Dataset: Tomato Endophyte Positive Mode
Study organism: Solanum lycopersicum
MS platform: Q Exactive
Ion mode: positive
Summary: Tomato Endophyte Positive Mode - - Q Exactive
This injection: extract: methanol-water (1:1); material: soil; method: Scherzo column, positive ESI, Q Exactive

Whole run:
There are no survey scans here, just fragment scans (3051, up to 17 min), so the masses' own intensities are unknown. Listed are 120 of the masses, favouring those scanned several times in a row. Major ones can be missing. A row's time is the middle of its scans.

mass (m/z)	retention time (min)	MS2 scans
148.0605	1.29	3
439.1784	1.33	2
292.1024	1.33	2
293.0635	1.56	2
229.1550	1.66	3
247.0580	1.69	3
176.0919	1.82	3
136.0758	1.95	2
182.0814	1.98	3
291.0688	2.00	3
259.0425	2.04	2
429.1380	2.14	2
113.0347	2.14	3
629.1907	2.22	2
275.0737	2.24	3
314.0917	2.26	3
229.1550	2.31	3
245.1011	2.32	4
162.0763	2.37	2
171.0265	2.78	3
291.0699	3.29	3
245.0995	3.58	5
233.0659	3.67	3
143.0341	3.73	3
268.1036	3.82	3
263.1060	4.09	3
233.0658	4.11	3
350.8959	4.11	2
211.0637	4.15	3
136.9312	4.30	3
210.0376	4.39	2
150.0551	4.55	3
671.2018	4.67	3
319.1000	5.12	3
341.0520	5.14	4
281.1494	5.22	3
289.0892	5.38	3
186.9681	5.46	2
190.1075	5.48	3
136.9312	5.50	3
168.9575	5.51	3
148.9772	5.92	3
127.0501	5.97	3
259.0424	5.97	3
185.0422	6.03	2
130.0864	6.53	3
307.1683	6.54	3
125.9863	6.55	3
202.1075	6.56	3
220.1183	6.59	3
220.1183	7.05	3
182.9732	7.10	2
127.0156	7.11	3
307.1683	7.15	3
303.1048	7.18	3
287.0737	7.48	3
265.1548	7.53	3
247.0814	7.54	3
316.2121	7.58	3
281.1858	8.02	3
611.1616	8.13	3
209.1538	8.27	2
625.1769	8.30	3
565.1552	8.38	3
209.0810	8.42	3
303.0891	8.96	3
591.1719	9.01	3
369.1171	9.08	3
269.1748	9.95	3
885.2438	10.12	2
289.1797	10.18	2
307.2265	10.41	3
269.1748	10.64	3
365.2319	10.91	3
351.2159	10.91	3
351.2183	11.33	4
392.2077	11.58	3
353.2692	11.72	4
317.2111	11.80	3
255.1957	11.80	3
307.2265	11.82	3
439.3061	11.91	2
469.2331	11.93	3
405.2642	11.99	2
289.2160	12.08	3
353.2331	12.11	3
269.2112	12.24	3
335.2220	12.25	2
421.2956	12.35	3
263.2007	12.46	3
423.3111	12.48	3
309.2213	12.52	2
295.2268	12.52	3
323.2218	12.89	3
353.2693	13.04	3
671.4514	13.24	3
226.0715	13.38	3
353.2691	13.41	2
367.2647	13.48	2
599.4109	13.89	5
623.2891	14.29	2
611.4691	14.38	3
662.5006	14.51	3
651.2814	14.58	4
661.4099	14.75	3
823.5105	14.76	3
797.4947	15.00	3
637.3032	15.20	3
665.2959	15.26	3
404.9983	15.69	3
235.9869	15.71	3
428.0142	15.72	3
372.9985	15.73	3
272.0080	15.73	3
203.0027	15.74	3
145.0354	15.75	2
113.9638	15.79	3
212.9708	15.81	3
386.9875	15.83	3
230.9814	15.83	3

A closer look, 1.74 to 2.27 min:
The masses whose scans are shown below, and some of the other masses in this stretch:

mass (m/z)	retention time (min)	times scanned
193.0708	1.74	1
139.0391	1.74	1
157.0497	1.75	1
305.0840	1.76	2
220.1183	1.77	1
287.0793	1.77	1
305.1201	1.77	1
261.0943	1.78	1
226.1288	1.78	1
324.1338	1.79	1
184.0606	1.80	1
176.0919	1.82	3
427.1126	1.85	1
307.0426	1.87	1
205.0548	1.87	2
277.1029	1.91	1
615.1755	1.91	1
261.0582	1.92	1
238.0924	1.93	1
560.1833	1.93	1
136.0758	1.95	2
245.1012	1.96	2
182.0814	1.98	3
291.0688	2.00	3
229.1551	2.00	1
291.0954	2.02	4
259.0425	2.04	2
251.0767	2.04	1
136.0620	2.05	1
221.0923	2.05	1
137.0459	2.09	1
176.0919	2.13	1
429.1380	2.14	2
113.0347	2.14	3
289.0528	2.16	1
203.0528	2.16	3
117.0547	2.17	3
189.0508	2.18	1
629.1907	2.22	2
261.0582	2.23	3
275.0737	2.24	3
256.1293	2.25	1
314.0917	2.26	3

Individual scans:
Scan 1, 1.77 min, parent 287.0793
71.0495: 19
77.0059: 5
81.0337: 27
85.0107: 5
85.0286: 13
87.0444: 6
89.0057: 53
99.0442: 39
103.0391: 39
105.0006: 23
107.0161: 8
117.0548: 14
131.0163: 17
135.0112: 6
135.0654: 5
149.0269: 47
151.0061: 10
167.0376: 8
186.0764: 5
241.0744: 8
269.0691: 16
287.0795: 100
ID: C9H19O8S+; most likely C9H18O8S as [M+H]+. No structure assigned.
Structure candidates for C9H18O8S [M+H]+, most likely first:
- O=C(O)C(O)CCS(=O)CC(O)C(O)C(O)CO (in silico) (13%)
- none of these (87%)
Peak formulas, by exact mass:
- 287.0795 = C9H19O8S+ (precursor)
- 269.0691 = C9H17O7S+ (H2O lost)
- 241.0744 = C8H17O6S+ (CH2O2 lost)
- 167.0376 = C5H11O4S+
- 151.0061 = C4H7O4S+
- 149.0269 = C5H9O3S+
- 135.0654 = C5H11O4+
- 135.0112 = C4H7O3S+
- 131.0163 = C5H7O2S+
- 117.0548 = C5H9O3+
- 107.0161 = C3H7O2S+
- 105.0006 = C3H5O2S+
- 103.0391 = C4H7O3+
- 99.0442 = C5H7O2+
- 89.0057 = C3H5OS+
- 87.0444 = C4H7O2+
- 85.0286 = C4H5O2+
- 85.0107 = C4H5S+
- 81.0337 = C5H5O+
- 77.0059 = C2H5OS+
- 71.0495 = C4H7O+

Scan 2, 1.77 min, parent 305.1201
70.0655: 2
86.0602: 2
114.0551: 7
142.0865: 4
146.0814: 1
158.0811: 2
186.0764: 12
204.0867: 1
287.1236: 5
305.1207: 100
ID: By mass alone: 158.0811 C7H12NO3+, 86.0602 C4H8NO+, 70.0655 C4H8N+. No formula scored well. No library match.

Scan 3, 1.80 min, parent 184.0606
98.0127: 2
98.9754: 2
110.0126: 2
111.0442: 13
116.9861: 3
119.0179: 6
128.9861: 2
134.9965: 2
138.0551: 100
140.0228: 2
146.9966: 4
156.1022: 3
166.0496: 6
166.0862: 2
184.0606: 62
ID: Ion formula C8H10NO4+; adduct and structure open. Another ion of the same compound would help confirm this.
Peak formulas, by exact mass:
- 184.0606 = C8H10NO4+ (precursor)
- 166.0496 = C8H8NO3+ (H2O lost)
- 138.0551 = C7H8NO2+ (CH2O2 lost)
- 111.0442 = C6H7O2+ (C2H3NO2 lost)

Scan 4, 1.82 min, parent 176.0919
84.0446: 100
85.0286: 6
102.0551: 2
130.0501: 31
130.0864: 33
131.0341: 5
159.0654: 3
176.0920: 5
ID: [M+H]+ of C7H13NO4, probably Poly(gamma-ethyl L-glutamate), CCOC(=O)CCC(N)C(=O)O. Likely class: Carboxylic acids and derivatives.
Structure candidates for C7H13NO4 [M+H]+, most likely first:
- Poly(gamma-ethyl L-glutamate), CCOC(=O)CCC(N)C(=O)O (77%)
- none of these (23%)
Peak formulas, by exact mass:
- 176.0920 = C7H14NO4+ (precursor)
- 131.0341 = C5H7O4+ (C2H7N lost)
- 130.0864 = C6H12NO2+ (CH2O2 lost)
- 130.0501 = C5H8NO3+ (C2H6O lost)
- 85.0286 = C4H5O2+ (C3H9NO2 lost)
- 84.0446 = C4H6NO+ (C3H8O3 lost)

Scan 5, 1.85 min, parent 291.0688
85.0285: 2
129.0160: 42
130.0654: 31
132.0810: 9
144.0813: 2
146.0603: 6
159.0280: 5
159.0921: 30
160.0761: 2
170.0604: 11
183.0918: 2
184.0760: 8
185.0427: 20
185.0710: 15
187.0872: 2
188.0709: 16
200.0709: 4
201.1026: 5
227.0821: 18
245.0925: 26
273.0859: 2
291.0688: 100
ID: Ion formula C9H16NaO9+; adduct and structure open. A better scan would help confirm this.

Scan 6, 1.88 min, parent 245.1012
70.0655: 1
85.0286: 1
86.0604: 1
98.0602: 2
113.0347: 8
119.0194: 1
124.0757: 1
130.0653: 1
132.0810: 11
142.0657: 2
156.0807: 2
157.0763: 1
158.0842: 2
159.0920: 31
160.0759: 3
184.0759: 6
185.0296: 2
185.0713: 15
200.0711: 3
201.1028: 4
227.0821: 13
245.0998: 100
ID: By mass alone: 113.0347 C4H5N2O2+, 98.0602 C5H8NO+. No formula scored well. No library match.

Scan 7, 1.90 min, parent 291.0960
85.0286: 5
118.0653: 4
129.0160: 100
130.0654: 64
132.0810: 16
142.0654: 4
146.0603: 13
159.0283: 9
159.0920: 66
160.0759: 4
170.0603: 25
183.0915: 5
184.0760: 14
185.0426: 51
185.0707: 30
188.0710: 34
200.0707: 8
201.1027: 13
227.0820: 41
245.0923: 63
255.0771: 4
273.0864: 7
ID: Ion formula C14H15N2O5+; adduct and structure open. Likely class: Carboxylic acids and derivatives.
Peak formulas, by exact mass:
- 273.0864 = C14H13N2O4+ (H2O lost)
- 245.0923 = C13H13N2O3+ (CH2O2 lost)
- 227.0820 = C13H11N2O2+ (CH2O2 + H2O lost)
- 201.1027 = C12H13N2O+ (C2H2O4 lost)
- 200.0707 = C12H10NO2+ (C2H5NO3 lost)
- 188.0710 = C11H10NO2+
- 185.0707 = C11H9N2O+
- 184.0760 = C12H10NO+
- 183.0915 = C12H11N2+
- 170.0603 = C11H8NO+
- 160.0759 = C10H10NO+
- 159.0920 = C10H11N2+
- 159.0283 = C6H7O5+
- 146.0603 = C9H8NO+
- 132.0810 = C9H10N+
- 130.0654 = C9H8N+
- 85.0286 = C4H5O2+

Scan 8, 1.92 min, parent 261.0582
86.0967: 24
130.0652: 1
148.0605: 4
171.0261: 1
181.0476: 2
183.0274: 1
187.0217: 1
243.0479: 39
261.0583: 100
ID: Mass differences fit H2O to 243.0479. No formula scored well. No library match.

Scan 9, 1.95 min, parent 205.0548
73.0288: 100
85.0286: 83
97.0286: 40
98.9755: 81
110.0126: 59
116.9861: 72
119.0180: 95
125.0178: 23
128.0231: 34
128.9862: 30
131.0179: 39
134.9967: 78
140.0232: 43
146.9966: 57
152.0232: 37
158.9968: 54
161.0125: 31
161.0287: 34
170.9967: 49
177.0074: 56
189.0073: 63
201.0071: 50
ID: By mass alone: 97.0286 C5H5O2+, 85.0286 C4H5O2+, 73.0288 C3H5O2+. No formula scored well. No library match.

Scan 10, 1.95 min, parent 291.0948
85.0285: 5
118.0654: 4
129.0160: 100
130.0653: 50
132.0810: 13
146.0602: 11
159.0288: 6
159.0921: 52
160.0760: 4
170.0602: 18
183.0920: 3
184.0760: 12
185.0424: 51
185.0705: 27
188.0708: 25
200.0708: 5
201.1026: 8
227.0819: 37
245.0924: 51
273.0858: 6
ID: By mass alone: 159.0921 C10H11N2+, 132.0810 C9H10N+, 130.0653 C9H8N+. Possible markers: 159.0921 (tryptophan immonium), 130.0653 (indole methylene). No formula scored well. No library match.

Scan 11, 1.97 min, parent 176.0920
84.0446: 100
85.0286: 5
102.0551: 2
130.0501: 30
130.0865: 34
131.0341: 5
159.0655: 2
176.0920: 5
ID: [M+H]+ of C7H13NO4, probably Poly(gamma-ethyl L-glutamate), CCOC(=O)CCC(N)C(=O)O. Likely class: Carboxylic acids and derivatives.
Structure candidates for C7H13NO4 [M+H]+, most likely first:
- Poly(gamma-ethyl L-glutamate), CCOC(=O)CCC(N)C(=O)O (77%)
- none of these (23%)
Peak formulas, by exact mass:
- 176.0920 = C7H14NO4+ (precursor)
- 131.0341 = C5H7O4+ (C2H7N lost)
- 130.0865 = C6H12NO2+ (CH2O2 lost)
- 130.0501 = C5H8NO3+ (C2H6O lost)
- 85.0286 = C4H5O2+ (C3H9NO2 lost)
- 84.0446 = C4H6NO+ (C3H8O3 lost)

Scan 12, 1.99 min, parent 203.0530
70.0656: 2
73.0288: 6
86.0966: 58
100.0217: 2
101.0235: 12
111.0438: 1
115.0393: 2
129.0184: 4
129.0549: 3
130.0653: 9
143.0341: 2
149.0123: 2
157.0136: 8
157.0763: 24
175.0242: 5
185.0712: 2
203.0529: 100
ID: By mass alone: 157.0763 C10H9N2+, 157.0136 C6H5O5+, 130.0653 C9H8N+, 73.0288 C3H5O2+. Possible markers: 130.0653 (indole methylene). No formula scored well. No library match.

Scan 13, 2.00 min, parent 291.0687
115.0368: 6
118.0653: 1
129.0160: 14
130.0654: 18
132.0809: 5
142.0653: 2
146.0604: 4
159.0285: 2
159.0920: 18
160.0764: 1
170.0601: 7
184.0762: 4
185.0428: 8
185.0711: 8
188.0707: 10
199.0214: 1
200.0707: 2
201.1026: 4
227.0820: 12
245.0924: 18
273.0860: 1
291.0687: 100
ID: Ion formula C9H16NaO9+; adduct and structure open. A better scan would help confirm this.

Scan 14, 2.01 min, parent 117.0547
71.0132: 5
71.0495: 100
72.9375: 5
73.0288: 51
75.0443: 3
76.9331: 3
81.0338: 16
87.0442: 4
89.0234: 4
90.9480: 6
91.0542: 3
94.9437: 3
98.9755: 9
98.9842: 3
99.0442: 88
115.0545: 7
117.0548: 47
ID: C5H9O3+; most likely C5H8O3 as [M+H]+. No structure assigned.
Peak formulas, by exact mass:
- 117.0548 = C5H9O3+ (precursor)
- 99.0442 = C5H7O2+ (H2O lost)
- 81.0338 = C5H5O+ (2 H2O lost)
- 73.0288 = C3H5O2+ (C2H4O lost)
- 71.0495 = C4H7O+ (CH2O2 lost)
- 71.0132 = C3H3O2+ (C2H6O lost)

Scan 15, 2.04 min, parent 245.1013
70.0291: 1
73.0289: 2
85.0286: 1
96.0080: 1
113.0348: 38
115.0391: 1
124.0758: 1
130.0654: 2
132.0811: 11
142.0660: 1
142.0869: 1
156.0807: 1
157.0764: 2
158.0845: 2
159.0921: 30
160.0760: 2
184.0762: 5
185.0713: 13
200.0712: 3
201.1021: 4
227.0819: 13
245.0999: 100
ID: By mass alone: 113.0348 C4H5N2O2+. No formula scored well. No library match.

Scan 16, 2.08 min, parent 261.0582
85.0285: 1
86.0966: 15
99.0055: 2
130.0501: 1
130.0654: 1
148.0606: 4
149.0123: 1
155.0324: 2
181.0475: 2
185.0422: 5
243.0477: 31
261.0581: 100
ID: Mass differences fit H2O to 243.0477. No formula scored well. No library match.

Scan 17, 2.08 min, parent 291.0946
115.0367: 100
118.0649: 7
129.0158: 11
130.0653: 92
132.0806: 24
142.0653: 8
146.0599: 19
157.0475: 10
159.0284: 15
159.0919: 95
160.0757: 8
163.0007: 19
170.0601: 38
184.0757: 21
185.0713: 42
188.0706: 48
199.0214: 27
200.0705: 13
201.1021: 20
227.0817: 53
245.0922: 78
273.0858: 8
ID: By mass alone: 159.0919 C10H11N2+, 132.0806 C9H10N+, 130.0653 C9H8N+, 118.0649 C8H8N+. Possible markers: 159.0919 (tryptophan immonium), 130.0653 (indole methylene). No formula scored well. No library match.

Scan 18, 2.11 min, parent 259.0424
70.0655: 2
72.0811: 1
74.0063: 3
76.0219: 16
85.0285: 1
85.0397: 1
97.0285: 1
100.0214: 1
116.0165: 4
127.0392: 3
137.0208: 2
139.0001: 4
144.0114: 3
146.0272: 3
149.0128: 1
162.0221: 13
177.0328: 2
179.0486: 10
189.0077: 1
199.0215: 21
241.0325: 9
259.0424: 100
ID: Ion formula C8H12NaO8+; adduct and structure open. A better scan would help confirm this.

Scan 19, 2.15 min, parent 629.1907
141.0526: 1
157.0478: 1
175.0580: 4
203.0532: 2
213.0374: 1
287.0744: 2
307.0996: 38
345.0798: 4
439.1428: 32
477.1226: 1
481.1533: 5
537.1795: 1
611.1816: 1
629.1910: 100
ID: C22H38NaO19+; most likely C22H38O19 as [M+Na]+. No structure assigned. Likely class: Organooxygen compounds.
Structure candidates for C22H38O19 [M+Na]+, most likely first:
- COC1C(C(=O)O)OC(OC2C(OC3COC(OC(CO)C(O)C(O)CO)C(O)C3O)OCC(O)C2O)C(O)C1O (45%)
- none of these (55%)
Peak formulas, by exact mass:
- 629.1910 = C22H38NaO19+ (precursor)
- 481.1533 = C17H30NaO14+
- 439.1428 = C15H28NaO13+
- 345.0798 = C12H18NaO10+
- 307.0996 = C10H20NaO9+
- 287.0744 = C10H16NaO8+
- 203.0532 = C6H12NaO6+
- 175.0580 = C5H12NaO5+

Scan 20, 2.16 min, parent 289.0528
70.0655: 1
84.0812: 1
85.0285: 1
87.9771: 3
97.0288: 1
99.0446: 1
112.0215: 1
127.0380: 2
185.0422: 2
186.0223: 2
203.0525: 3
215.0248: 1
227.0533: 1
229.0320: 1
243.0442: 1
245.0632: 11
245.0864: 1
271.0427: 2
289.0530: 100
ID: C9H14NaO9+; most likely C9H14O9 as [M+Na]+. No structure assigned.
Structure candidates for C9H14O9 [M+Na]+, most likely first:
- O=C(O)CC(=O)OCC1OC(O)C(O)C(O)C1O (24%)
- O=CC(O)C(O)C(O)C(O)COC(=O)CC(=O)O (5%)
- none of these (71%)
Peak formulas, by exact mass:
- 289.0530 = C9H14NaO9+ (precursor)
- 271.0427 = C9H12NaO8+ (H2O lost)
- 245.0632 = C8H14NaO7+ (CO2 lost)
- 229.0320 = C7H10NaO7+ (C2H4O2 lost)
- 227.0533 = C8H12NaO6+ (CH2O3 lost)
- 203.0525 = C6H12NaO6+ (C3H2O3 lost)
- 185.0422 = C6H10NaO5+
- 99.0446 = C5H7O2+
- 97.0288 = C5H5O2+
- 85.0285 = C4H5O2+

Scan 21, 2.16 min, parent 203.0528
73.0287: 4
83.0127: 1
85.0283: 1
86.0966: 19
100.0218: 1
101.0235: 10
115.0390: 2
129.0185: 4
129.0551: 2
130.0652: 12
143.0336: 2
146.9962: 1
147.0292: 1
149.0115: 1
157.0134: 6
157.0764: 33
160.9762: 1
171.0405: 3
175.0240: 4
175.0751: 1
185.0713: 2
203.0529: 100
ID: By mass alone: 171.0405 C6H7N2O4+, 157.0764 C10H9N2+, 157.0134 C6H5O5+, 130.0652 C9H8N+, 129.0185 C5H5O4+, 73.0287 C3H5O2+. Possible markers: 130.0652 (indole methylene). No formula scored well. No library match.

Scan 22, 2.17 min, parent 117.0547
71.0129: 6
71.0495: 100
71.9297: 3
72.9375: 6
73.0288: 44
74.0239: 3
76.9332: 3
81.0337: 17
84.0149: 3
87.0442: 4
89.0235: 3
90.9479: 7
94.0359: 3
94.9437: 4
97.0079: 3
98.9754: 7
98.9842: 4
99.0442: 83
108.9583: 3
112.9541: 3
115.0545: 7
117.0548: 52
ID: C5H9O3+; most likely C5H8O3 as [M+H]+. No structure assigned.
Peak formulas, by exact mass:
- 117.0548 = C5H9O3+ (precursor)
- 99.0442 = C5H7O2+ (H2O lost)
- 87.0442 = C4H7O2+ (CH2O lost)
- 81.0337 = C5H5O+ (2 H2O lost)
- 73.0288 = C3H5O2+ (C2H4O lost)
- 71.0495 = C4H7O+ (CH2O2 lost)
- 71.0129 = C3H3O2+ (C2H6O lost)

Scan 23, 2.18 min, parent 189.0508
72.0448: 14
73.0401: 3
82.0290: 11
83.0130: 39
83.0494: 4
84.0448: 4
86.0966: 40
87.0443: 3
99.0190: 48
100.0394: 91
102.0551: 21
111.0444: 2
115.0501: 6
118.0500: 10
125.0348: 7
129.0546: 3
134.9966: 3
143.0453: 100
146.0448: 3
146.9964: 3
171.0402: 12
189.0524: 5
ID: C6H9N2O5+; most likely C6H8N2O5 as [M+H]+. No structure assigned.
Structure candidates for C6H8N2O5 [M+H]+, most likely first:
- O=C1NC(=O)C(CC(O)C(=O)O)N1 (in silico) (18%)
- none of these (82%)
Peak formulas, by exact mass:
- 189.0524 = C6H9N2O5+ (precursor)
- 171.0402 = C6H7N2O4+ (H2O lost)
- 143.0453 = C5H7N2O3+ (CH2O2 lost)
- 125.0348 = C5H5N2O2+ (CH2O2 + H2O lost)
- 118.0500 = C4H8NO3+ (C2HNO2 lost)
- 115.0501 = C4H7N2O2+ (C2H2O3 lost)
- 102.0551 = C4H8NO2+ (C2HNO3 lost)
- 100.0394 = C4H6NO2+ (C2H3NO3 lost)
- 99.0190 = C3H3N2O2+ (C3H6O3 lost)
- 83.0130 = C4H3O2+
- 82.0290 = C4H4NO+
- 72.0448 = C3H6NO+

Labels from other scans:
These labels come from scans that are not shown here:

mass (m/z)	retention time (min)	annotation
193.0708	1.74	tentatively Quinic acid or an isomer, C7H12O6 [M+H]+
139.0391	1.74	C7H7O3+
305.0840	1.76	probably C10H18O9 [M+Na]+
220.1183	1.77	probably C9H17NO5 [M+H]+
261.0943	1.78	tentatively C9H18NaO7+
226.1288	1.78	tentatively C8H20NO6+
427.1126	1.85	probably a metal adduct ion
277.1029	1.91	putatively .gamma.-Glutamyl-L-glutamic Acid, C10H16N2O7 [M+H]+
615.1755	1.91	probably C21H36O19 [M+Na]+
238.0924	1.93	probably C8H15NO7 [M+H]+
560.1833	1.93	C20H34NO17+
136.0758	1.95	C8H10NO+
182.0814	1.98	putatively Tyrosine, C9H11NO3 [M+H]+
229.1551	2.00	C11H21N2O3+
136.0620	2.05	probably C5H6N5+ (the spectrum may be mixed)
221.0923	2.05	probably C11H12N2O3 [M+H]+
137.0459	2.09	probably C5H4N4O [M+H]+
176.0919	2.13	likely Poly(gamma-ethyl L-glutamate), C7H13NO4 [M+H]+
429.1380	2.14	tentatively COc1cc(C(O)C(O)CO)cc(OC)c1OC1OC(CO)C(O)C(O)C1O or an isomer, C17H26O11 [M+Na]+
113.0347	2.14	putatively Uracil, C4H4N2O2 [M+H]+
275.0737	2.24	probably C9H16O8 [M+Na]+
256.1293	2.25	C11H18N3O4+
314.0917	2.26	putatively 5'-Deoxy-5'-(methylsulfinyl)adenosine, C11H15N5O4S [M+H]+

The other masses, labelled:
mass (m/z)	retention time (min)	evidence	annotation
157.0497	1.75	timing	probably [M+H-2H2O]+ of the molecule that gives 193.0708 (tentatively Quinic acid or an isomer)
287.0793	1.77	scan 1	probably C9H18O8S [M+H]+
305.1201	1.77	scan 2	unassigned
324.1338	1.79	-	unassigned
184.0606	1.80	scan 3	probably C8H10NO4+
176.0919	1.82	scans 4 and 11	likely Poly(gamma-ethyl L-glutamate), C7H13NO4 [M+H]+
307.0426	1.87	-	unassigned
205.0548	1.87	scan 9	unassigned
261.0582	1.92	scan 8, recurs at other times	unassigned (perhaps background, or a peak's tail)
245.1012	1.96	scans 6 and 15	unassigned
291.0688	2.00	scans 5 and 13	probably C9H16NaO9+
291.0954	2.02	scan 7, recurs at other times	C14H15N2O5+ (perhaps background, or a peak's tail)
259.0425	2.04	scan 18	probably C8H12NaO8+
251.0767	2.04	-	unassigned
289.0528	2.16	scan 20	probably C9H14O9 [M+Na]+
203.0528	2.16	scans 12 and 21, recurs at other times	unassigned (perhaps background, or a peak's tail)
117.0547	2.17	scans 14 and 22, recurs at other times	probably C5H8O3 [M+H]+ (perhaps background, or a peak's tail)
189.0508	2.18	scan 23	probably C6H8N2O5 [M+H]+
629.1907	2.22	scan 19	probably C22H38O19 [M+Na]+
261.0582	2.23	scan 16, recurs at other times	unassigned (perhaps background, or a peak's tail)

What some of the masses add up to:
- At 1.74 min, 2 masses probably come from one molecule, tentatively Quinic acid or an isomer (C7H12O6): 193.0708 [M+H]+ and 157.0497 [M+H-2H2O]+.